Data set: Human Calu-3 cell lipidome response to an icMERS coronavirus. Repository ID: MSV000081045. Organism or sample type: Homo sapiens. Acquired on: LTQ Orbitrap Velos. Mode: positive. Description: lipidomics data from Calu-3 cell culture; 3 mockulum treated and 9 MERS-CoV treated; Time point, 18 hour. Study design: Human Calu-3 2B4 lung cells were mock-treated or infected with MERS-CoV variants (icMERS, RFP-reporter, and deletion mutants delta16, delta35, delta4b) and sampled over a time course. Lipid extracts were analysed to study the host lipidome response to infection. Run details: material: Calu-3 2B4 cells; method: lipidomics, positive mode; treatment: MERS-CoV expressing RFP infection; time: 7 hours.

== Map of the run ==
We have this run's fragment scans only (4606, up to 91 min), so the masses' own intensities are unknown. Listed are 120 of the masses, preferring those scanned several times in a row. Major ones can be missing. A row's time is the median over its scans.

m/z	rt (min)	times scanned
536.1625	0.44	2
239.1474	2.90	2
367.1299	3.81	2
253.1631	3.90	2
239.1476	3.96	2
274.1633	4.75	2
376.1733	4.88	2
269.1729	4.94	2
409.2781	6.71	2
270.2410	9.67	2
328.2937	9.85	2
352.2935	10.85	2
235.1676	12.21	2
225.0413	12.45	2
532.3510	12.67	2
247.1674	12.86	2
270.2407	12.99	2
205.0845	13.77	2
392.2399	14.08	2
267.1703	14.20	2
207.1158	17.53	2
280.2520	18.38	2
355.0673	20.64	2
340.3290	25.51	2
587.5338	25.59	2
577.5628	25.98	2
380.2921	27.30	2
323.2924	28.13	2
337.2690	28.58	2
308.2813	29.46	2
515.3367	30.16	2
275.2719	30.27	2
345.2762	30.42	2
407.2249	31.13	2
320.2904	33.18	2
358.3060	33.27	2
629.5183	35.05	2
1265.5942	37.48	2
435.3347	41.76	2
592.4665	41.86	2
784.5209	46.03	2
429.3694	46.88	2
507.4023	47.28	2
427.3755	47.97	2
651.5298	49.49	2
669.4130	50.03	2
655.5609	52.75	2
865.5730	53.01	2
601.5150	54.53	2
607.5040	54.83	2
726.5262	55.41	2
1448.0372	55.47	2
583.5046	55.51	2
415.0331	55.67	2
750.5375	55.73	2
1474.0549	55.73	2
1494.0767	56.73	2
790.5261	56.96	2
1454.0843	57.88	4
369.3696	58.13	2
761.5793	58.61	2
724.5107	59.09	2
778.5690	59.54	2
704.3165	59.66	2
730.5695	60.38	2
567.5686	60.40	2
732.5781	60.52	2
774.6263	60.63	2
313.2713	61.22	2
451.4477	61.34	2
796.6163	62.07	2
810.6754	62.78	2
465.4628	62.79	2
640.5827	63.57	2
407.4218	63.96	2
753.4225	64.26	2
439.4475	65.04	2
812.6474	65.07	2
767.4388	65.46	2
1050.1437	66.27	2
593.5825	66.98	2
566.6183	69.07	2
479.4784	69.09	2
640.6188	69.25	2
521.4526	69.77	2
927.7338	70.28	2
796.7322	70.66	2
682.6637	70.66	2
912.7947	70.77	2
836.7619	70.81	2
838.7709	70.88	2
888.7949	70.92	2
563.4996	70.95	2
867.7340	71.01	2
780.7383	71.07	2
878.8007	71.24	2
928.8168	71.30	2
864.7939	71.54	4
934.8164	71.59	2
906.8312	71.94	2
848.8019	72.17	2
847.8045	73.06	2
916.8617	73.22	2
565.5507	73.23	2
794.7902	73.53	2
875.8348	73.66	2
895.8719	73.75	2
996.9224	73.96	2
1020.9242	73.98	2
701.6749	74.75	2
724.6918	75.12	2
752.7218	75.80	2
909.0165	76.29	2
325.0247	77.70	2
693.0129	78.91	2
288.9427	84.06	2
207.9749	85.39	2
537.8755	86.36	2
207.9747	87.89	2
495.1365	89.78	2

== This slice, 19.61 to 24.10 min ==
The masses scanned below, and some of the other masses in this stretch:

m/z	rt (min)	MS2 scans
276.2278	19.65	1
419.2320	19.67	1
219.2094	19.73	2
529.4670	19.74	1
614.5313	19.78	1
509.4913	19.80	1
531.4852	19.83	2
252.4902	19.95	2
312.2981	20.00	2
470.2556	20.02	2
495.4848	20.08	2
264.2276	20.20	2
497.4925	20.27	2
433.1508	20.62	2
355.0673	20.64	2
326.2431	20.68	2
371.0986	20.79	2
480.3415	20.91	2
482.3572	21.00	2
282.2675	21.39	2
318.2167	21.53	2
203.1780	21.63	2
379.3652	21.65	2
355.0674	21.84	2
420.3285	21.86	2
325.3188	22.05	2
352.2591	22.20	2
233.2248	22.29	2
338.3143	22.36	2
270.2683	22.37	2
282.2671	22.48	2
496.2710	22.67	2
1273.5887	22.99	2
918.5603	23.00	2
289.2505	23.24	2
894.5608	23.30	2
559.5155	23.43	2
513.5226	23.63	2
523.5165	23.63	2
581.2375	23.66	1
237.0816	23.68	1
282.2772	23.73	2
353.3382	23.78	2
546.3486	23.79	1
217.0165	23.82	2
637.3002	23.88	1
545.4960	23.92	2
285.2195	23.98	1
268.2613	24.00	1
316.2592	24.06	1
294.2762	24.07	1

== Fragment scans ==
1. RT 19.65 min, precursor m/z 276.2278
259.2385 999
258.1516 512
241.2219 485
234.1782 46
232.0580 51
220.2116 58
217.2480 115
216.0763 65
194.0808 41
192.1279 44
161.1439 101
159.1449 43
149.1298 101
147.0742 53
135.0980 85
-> Composition C16H31NNaO+; not identified further. Another ion of the same compound would help confirm this. Much of the strong signal is not assigned to this ion.

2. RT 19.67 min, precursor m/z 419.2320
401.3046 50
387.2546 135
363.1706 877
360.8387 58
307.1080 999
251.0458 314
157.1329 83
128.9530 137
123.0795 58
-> Ion C24H36O4P+, likely [M+H]+ of C24H35O4P; structure open. Class: Organic phosphoric acids and derivatives.
Annotated peaks: 363.1706: C20H28O4P+ (loss of C4H8); 307.1080: C16H20O4P+; 251.0458: C12H12O4P+; 123.0795: C8H11O+
Structure candidates for C24H35O4P [M+H]+, most likely first: CC(C)(C)c1ccc(OP(=O)(O)Oc2ccccc2C(C)(C)C)c(C(C)(C)C)c1 (8%); CCCCOP(=O)(Oc1ccc(C(C)(C)C)cc1)Oc1ccc(C(C)(C)C)cc1 (in silico) (3%); CC(C)(C)c1cc(C(C)(C)C)c(OP(=O)(O)Oc2ccccc2)c(C(C)(C)C)c1 (in silico) (3%); something else (86%)

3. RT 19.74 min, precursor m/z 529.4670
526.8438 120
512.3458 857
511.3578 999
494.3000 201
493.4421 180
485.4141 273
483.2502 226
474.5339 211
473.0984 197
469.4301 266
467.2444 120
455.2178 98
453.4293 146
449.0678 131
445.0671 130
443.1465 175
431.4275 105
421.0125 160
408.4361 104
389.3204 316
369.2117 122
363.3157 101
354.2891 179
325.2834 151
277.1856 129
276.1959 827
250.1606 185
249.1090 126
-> Tentative composition C32H62N2NaO2+. Another ion of the same compound would help confirm this. Much of the strong signal is not assigned to this ion.

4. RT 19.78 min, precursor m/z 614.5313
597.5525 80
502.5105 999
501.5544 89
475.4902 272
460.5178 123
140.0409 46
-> Likely inorganic or metal-containing ion.

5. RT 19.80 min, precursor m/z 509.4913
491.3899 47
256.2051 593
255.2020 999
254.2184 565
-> Tentative composition C32H63N2O2+. What was isolated is the M+2 isotope of that ion.

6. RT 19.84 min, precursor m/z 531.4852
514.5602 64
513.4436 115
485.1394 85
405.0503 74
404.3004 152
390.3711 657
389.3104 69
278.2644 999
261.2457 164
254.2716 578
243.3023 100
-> Tentative composition C34H63N2O2+. A better scan would help confirm this.

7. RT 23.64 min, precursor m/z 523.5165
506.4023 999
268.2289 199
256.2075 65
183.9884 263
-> Composition C33H67N2O2+; not identified further. A better scan would help confirm this. Much of the strong signal is not assigned to this ion.

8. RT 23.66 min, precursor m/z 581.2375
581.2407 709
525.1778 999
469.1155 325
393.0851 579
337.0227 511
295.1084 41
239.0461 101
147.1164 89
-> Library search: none. Tentative formulas, best first: C23H42NaO15+ 0.44. Neutral losses: C4H8 to 525.1778. Fragments with one fitting formula: 147.1164 C11H15+.

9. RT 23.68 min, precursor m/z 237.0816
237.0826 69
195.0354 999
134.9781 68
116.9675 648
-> Likely inorganic or metal-containing ion.

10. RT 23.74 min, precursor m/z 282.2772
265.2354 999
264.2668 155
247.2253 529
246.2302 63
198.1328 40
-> Composition C18H36NO+; not identified further. A better scan would help confirm this. Much of the strong signal is not assigned to this ion.

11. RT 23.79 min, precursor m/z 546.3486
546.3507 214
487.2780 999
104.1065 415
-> Likely the lipid LPC 18:0 (C26H54NO7P, [M+Na]+).
Annotated peaks: 546.3507: precursor; 487.2780: C23H45NaO7P+ (loss of C3H9N); 104.1065: C5H14NO+

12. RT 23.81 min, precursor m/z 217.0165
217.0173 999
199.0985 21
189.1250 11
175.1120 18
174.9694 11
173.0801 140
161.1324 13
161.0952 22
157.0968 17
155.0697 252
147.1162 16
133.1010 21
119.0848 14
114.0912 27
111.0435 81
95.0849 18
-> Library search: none. No confident formula. Fragments with one fitting formula: 111.0435 C6H7O2+.

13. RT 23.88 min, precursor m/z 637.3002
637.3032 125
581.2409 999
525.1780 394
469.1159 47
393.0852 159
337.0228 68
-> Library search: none. Tentative formulas, best first: C27H50NaO15+ 0.74. Top candidate: [M+Na]+ of C27H50O15. Assuming C27H50NaO15+: peaks explained: 581.2409 C23H42NaO15+, 525.1780 C19H34NaO15+, 469.1159 C15H26NaO15+, 393.0852 C11H21O15+. Neutral losses: C4H8 to 581.2409.

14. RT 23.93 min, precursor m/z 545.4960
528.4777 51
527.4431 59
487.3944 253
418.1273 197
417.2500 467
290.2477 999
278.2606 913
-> Tentative composition C33H66N2NaO2+. Another ion of the same compound would help confirm this.
Annotated peaks: 290.2477: C19H32NO+

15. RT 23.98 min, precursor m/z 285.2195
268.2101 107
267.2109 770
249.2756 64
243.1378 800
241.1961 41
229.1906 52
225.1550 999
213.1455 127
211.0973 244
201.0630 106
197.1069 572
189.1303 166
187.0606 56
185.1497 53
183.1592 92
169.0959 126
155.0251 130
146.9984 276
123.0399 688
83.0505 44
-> Tentative composition C20H29O+. A better scan would help confirm this. Much of the strong signal is not assigned to this ion.

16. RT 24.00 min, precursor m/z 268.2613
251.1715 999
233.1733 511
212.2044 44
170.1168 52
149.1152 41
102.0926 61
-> Tentative composition C17H34NO+. A better scan would help confirm this. Much of the strong signal is not assigned to this ion.

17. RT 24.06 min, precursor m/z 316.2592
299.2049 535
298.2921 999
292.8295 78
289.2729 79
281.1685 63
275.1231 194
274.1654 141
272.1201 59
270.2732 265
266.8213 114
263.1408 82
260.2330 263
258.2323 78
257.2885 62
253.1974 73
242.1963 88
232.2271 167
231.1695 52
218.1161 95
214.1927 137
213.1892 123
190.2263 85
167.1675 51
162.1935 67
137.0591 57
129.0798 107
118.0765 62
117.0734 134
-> Composition C19H35NNaO+; not identified further. Another ion of the same compound would help confirm this.

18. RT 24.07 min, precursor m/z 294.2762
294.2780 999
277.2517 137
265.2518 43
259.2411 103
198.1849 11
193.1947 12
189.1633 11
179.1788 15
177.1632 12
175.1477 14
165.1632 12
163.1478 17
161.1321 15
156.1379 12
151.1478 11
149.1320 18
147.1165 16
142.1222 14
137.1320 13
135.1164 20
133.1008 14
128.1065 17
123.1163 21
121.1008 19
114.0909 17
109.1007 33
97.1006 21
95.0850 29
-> Likely the lipid FA 19:2 amide (C19H35NO, [M+H]+).
Annotated peaks: 294.2780: precursor; 277.2517: C19H33O+ (loss of NH3); 265.2518: C18H33O+ (loss of CH3N); 259.2411: C19H31+ (loss of H2O + NH3); 198.1849: C12H24NO+ (loss of C7H12); 193.1947: C14H25+; 179.1788: C13H23+; 177.1632: C13H21+; 165.1632: C12H21+; 163.1478: C12H19+; 161.1321: C12H17+; 156.1379: C9H18NO+; 151.1478: C11H19+; 149.1320: C11H17+; 147.1165: C11H15+; 142.1222: C8H16NO+; 137.1320: C10H17+; 135.1164: C10H15+; 133.1008: C10H13+; 128.1065: C7H14NO+; 123.1163: C9H15+; 121.1008: C9H13+; 114.0909: C6H12NO+; 109.1007: C8H13+; 97.1006: C7H13+; 95.0850: C7H11+

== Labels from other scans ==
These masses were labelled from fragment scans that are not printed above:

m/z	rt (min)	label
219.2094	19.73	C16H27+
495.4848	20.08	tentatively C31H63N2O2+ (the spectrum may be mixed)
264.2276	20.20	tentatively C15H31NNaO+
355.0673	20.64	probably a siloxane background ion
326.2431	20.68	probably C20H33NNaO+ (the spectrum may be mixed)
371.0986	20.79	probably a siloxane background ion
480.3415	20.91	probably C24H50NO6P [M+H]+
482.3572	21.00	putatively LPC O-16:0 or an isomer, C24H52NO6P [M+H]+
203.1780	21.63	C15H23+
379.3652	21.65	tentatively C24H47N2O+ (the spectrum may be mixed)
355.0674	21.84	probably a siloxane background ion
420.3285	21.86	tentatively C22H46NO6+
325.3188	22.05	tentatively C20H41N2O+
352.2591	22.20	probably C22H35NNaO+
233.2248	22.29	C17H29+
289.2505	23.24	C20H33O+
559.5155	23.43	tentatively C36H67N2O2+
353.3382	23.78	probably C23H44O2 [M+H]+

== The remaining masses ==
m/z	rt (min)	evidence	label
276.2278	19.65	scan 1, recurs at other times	probably C16H31NNaO+ (the spectrum may be mixed) (perhaps background, or a peak's tail)
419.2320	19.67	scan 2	probably C24H35O4P [M+H]+
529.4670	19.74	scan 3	tentatively C32H62N2NaO2+ (the spectrum may be mixed)
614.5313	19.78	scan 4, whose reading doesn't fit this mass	unknown
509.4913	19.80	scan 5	perhaps an isotope peak of C32H63N2O2+
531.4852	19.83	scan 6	tentatively C34H63N2O2+
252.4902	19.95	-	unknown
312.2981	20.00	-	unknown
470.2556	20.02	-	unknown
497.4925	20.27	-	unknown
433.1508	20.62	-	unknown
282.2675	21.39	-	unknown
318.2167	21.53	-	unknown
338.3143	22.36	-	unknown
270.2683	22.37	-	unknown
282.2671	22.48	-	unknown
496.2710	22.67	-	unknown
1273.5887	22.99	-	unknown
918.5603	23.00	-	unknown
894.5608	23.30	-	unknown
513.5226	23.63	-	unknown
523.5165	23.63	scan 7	probably C33H67N2O2+ (the spectrum may be mixed)
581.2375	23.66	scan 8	unknown
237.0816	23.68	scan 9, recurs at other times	probably an inorganic or metal-containing ion (perhaps background, or a peak's tail)
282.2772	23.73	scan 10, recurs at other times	probably C18H36NO+ (the spectrum may be mixed) (perhaps background, or a peak's tail)
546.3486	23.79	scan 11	likely LPC 18:0, C26H54NO7P [M+Na]+
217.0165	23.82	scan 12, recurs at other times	unknown (perhaps background, or a peak's tail)
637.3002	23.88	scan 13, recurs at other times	unknown (perhaps background, or a peak's tail)
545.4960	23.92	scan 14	tentatively C33H66N2NaO2+
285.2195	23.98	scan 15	tentatively C20H29O+ (the spectrum may be mixed)
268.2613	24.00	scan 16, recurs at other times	tentatively C17H34NO+ (the spectrum may be mixed) (perhaps background, or a peak's tail)
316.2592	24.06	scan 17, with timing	probably [M+Na]+ of the molecule that gives 294.2762 (likely FA 19:2 amide)
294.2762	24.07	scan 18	likely FA 19:2 amide, C19H35NO [M+H]+

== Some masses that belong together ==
- At 24.07 min, 2 masses probably come from one molecule, likely FA 19:2 amide (C19H35NO): 294.2762 [M+H]+ and 316.2592 [M+Na]+.